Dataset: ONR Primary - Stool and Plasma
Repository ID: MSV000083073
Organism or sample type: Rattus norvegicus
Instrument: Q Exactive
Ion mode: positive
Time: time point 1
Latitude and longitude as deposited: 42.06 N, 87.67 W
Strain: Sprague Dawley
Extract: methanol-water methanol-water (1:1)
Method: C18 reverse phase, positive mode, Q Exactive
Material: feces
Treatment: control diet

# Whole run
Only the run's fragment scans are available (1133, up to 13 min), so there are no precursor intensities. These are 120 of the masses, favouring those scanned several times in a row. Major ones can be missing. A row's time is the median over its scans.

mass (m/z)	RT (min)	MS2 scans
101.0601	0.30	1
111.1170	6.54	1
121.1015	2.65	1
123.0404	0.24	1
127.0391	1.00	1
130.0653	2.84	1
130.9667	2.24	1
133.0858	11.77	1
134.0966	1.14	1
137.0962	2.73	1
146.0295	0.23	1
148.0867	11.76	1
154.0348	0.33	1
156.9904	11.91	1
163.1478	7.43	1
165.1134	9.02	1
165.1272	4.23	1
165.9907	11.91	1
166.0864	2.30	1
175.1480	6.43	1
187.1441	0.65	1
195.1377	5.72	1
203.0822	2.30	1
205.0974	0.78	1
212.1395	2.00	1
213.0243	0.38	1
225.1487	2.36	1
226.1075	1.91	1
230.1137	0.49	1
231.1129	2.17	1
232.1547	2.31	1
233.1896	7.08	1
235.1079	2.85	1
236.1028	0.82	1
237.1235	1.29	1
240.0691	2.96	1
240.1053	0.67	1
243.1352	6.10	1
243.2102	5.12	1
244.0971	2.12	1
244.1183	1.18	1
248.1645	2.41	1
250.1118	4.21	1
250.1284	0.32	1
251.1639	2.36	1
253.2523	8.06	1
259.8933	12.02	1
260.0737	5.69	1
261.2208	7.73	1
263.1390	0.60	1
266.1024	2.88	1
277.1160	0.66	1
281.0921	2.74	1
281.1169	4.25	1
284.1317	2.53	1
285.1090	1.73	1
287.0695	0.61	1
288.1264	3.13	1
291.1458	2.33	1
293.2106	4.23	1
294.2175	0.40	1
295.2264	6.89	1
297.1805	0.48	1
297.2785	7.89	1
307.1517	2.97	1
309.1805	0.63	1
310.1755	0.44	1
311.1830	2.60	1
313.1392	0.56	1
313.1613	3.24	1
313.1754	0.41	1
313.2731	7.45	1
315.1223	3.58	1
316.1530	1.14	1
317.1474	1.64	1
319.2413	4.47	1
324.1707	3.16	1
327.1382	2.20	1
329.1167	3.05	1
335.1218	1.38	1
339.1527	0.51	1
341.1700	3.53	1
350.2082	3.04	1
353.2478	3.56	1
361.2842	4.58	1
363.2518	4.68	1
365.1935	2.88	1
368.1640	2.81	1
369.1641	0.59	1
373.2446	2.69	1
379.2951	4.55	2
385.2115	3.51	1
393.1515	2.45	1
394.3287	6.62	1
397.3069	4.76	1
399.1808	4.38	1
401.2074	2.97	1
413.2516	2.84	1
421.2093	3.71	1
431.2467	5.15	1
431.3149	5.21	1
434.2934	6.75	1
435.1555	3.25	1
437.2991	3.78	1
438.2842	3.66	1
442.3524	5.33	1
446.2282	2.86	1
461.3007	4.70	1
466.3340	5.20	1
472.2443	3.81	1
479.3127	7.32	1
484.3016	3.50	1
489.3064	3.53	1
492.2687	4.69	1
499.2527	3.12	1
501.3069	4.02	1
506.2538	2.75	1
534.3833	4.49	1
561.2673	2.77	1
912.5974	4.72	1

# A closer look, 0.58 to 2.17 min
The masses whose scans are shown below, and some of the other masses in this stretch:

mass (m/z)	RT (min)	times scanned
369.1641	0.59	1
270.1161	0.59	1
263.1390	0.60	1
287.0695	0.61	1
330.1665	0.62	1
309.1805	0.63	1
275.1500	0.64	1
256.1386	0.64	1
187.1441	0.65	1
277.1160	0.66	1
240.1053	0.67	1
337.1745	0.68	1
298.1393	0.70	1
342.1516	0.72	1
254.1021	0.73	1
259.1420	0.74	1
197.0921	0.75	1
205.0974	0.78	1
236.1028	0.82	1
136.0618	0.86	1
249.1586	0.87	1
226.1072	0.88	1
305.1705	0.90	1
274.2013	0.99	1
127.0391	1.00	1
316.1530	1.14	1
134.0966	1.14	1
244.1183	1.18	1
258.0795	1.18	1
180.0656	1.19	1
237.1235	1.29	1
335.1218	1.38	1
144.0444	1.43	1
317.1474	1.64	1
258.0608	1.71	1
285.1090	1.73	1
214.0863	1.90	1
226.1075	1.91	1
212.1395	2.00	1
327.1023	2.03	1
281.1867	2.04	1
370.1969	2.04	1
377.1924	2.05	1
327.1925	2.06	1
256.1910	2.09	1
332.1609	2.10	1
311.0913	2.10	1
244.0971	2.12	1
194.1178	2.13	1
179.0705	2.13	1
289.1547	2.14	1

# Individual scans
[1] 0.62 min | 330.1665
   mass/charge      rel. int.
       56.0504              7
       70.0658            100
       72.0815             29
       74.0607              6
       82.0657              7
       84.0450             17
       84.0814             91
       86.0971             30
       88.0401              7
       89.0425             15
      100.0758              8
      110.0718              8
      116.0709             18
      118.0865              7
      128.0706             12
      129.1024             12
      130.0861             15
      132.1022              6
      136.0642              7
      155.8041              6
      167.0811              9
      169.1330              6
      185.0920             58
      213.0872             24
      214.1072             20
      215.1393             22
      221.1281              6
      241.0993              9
Fragment formulas: 84.0814 C5H10N+, 70.0658 C4H8N+. Ion C14H24N3O6+, likely [M+H]+ of C14H23N3O6; structure open. (p = 0.96)

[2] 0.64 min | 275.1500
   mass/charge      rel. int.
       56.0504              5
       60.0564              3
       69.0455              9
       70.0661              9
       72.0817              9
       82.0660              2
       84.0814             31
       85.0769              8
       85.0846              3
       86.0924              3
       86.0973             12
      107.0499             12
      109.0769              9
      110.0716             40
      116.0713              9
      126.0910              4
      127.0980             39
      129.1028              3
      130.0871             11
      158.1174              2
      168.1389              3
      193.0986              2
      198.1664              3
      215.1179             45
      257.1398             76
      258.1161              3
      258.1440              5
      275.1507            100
Assigned product ions: 257.1398 C14H17N4O+, 215.1179 C13H15N2O+, 110.0716 C5H8N3+. Composition C14H19N4O2+; not identified further. (p = 0.97)

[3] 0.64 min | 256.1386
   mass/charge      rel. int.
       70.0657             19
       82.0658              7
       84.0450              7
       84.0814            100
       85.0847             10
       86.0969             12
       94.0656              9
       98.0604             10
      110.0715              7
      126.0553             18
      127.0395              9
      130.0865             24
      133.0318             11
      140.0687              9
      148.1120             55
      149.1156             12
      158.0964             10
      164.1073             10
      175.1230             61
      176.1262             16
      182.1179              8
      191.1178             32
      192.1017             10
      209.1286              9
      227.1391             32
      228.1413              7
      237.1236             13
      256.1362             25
Small ions: 130.0865 C6H12NO2+, 126.0553 C6H8NO2+, 86.0969 C5H12N+, 84.0814 C5H10N+, 70.0657 C4H8N+.

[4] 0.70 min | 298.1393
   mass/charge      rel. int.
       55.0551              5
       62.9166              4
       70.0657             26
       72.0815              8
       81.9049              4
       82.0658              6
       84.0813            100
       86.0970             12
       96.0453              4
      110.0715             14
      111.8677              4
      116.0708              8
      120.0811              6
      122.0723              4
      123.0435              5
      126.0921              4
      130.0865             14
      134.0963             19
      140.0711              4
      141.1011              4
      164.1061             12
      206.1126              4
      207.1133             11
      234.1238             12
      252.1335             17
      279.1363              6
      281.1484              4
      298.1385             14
Best ion formula, uncertain: C13H20N3O5+. This ion alone may not settle the call. (p = 0.80)

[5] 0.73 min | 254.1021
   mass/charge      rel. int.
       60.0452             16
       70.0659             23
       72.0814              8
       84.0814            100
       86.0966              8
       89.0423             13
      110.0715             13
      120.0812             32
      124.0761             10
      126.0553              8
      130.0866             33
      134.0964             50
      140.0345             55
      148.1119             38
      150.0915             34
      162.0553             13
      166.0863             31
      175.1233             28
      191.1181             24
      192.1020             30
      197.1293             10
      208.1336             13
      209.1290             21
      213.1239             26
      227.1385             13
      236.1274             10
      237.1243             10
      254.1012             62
Assigned ions: 140.0345 C6H6NO3+, 134.0964 C9H12N+, 84.0814 C5H10N+. Best ion formula, uncertain: C12H16NO5+. (p = 0.67)

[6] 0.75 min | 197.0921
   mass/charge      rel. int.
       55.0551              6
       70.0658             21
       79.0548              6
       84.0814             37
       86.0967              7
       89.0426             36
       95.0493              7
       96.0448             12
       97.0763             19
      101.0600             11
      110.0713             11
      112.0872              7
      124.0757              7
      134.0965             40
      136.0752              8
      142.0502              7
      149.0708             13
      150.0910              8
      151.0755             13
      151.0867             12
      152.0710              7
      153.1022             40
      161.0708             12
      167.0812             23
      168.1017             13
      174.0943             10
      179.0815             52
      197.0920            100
Assigned ions: 179.0815 C9H11N2O2+, 153.1022 C8H13N2O+. Best ion formula, uncertain: C9H13N2O3+. (p = 0.80)

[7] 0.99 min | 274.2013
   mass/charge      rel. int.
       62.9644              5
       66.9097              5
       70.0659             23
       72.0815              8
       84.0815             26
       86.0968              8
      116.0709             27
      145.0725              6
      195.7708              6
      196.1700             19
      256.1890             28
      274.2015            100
Assigned ions: 196.1700 C12H22NO+, 116.0709 C5H10NO2+, 86.0968 C5H12N+, 84.0815 C5H10N+, 72.0815 C4H10N+, 70.0659 C4H8N+. Composition C14H28NO4+; not identified further. (p = 0.97).
Candidates for C14H27NO4 [M+H]+, with the chance of each:
2-(nonylamino)pentanedioic acid, CCCCCCCCCNC(CCC(=O)O)C(=O)O 12%
CC1NC(CCCCCC(O)CC(=O)O)CCC1O (in silico) 4%
other 84%

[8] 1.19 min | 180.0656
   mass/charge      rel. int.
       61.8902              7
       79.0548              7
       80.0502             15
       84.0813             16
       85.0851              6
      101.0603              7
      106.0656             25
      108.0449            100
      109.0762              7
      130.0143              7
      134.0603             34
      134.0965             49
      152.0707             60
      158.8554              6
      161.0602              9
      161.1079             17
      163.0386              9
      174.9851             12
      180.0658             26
Fragments: 152.0707 C8H10NO2+, 134.0603 C8H8NO+, 108.0449 C6H6NO+. Composition C9H10NO3+; not identified further. (p = 0.99)

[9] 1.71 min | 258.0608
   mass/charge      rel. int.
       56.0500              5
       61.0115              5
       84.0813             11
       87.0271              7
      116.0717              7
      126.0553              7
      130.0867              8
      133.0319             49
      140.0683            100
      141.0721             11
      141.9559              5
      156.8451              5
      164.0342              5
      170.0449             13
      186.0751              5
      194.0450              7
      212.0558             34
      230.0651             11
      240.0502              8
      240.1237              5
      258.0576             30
Neutral losses: CH2O2 to 212.0558. Small ions: 130.0867 C6H12NO2+, 126.0553 C6H8NO2+, 84.0813 C5H10N+.

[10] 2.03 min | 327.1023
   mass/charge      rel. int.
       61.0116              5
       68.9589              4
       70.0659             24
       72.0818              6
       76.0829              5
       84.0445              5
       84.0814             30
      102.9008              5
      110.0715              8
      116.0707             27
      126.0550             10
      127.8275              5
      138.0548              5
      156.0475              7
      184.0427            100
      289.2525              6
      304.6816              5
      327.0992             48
Small ions: 138.0548 C7H8NO2+, 126.0550 C6H8NO2+, 116.0707 C5H10NO2+, 110.0715 C5H8N3+, 84.0814 C5H10N+.

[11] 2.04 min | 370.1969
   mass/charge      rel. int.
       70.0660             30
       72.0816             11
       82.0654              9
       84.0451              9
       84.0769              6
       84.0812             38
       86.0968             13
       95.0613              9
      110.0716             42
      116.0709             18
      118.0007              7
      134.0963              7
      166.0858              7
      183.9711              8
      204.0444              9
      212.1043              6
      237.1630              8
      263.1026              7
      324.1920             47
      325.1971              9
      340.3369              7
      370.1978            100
Fragments: 324.1920 C16H26N3O4+, 110.0716 C5H8N3+, 84.0812 C5H10N+, 70.0660 C4H8N+. Best ion formula, uncertain: C17H28N3O6+. (p = 0.63)

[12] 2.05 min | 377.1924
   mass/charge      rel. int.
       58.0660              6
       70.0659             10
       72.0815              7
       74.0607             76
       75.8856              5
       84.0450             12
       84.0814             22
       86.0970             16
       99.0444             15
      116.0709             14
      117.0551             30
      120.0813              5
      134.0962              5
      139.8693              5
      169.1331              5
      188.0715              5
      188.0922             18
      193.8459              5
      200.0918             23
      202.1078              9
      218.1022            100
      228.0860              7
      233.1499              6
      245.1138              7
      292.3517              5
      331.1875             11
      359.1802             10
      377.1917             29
Peaks explained: 218.1022 C9H16NO5+, 200.0918 C9H14NO4+, 188.0922 C8H14NO4+, 117.0551 C5H9O3+, 84.0814 C5H10N+, 74.0607 C3H8NO+. Ion C16H29N2O8+, likely [M+H]+ of C16H28N2O8; structure open. (p = 0.80)

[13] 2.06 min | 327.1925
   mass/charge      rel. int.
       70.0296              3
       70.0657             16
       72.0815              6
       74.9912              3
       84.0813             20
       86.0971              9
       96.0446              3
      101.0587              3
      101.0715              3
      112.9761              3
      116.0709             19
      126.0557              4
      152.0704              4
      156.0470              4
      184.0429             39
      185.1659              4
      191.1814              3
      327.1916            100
Best ion formula, uncertain: C16H27N2O5+. This scan alone may not settle the call. (p = 0.51)

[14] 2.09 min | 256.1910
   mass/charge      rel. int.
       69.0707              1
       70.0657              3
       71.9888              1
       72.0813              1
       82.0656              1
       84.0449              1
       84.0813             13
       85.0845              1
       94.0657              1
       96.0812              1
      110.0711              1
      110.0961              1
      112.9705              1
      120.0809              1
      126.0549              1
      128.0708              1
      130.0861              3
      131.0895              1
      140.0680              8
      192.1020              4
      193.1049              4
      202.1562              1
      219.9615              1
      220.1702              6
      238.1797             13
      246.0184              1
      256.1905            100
Composition C14H26NO3+; not identified further. This scan alone may not settle the call. (p = 0.92)

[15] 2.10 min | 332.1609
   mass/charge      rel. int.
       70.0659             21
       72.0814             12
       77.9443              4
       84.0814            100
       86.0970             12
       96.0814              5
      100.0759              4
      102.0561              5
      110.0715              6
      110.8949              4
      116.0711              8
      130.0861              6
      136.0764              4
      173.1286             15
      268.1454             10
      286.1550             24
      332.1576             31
Ranked ion formulas (unconfirmed): C17H22N3O4+, score 0.42. Small ions: 173.1286 C8H17N2O2+, 116.0711 C5H10NO2+, 86.0970 C5H12N+, 84.0814 C5H10N+, 72.0814 C4H10N+.

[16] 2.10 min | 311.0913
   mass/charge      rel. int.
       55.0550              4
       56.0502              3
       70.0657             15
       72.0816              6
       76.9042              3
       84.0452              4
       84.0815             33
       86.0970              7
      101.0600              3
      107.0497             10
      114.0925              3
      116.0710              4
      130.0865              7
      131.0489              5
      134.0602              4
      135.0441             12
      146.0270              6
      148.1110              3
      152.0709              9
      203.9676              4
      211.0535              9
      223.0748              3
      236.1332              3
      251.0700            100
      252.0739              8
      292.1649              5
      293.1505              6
Neutral losses: C2H4O2 to 251.0700. Small ions: 152.0709 C8H10NO2+, 107.0497 C7H7O+, 86.0970 C5H12N+, 84.0815 C5H10N+, 70.0657 C4H8N+.

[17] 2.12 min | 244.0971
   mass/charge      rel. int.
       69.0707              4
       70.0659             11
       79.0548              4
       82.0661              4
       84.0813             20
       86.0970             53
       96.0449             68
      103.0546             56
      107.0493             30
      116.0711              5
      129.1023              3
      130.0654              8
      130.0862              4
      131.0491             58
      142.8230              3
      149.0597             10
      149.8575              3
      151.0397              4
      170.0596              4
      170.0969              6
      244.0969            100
Fragments: 149.0597 C9H9O2+, 131.0491 C9H7O+, 107.0493 C7H7O+, 103.0546 C8H7+, 96.0449 C5H6NO+, 70.0659 C4H8N+. Best ion formula, uncertain: C14H14NO3+. (p = 0.86)

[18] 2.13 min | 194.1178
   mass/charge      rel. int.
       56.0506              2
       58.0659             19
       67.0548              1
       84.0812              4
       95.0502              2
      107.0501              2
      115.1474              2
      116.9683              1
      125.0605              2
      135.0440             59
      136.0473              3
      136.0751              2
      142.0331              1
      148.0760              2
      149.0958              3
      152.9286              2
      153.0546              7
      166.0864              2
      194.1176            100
Fragment formulas: 149.0958 C10H13O+, 135.0440 C8H7O2+, 84.0812 C5H10N+, 58.0659 C3H8N+. [M]+ of C11H16NO2; best candidate, uncertain: (4-carboxyphenyl)methyl-trimethylazanium, C[N+](C)(C)Cc1ccc(C(=O)O)cc1. (p = 0.55).
Candidates for C11H16NO2 [M]+, with the chance of each:
(4-carboxyphenyl)methyl-trimethylazanium, C[N+](C)(C)Cc1ccc(C(=O)O)cc1 55%
(3-carboxyphenyl)methyl-trimethylazanium, C[N+](C)(C)Cc1cccc(C(=O)O)c1 6%
other 39%

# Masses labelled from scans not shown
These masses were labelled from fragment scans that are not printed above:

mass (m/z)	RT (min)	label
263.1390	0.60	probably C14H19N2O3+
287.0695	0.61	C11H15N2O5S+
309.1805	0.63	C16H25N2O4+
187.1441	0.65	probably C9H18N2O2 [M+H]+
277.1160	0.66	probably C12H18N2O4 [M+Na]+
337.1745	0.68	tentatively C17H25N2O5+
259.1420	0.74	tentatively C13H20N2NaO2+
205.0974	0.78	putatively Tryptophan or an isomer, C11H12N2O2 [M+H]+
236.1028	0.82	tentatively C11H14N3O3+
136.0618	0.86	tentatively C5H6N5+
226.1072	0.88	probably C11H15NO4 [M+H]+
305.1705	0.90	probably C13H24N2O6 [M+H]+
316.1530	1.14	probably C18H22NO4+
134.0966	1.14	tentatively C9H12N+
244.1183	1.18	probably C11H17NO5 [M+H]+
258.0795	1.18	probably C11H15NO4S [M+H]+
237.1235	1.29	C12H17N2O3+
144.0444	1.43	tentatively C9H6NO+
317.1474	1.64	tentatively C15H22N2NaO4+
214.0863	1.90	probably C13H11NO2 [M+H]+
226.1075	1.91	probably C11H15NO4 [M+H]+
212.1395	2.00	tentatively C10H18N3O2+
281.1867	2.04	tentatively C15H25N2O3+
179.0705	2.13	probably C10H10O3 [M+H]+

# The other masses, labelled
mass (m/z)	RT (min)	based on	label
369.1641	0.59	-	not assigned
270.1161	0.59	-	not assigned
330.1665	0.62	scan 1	probably C14H23N3O6 [M+H]+
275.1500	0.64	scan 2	C14H19N4O2+
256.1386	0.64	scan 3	not assigned
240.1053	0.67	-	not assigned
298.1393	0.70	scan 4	tentatively C13H20N3O5+
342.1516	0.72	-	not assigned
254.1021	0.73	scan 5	tentatively C12H16NO5+
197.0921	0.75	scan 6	tentatively C9H13N2O3+
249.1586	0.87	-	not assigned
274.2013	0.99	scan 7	C14H28NO4+
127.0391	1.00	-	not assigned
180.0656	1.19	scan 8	C9H10NO3+
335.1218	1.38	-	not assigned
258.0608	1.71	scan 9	not assigned
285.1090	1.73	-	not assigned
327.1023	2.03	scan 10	not assigned
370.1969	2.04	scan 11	tentatively C17H28N3O6+
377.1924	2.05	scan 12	probably C16H28N2O8 [M+H]+
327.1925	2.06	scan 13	tentatively C16H27N2O5+
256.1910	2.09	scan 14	probably C14H26NO3+
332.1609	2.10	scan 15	not assigned
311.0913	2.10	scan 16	not assigned
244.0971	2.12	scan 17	tentatively C14H14NO3+
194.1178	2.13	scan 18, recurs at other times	tentatively (4-carboxyphenyl)methyl-trimethylazanium, C11H16NO2 [M]+, usually a lab contaminant (perhaps background, or a peak's tail)
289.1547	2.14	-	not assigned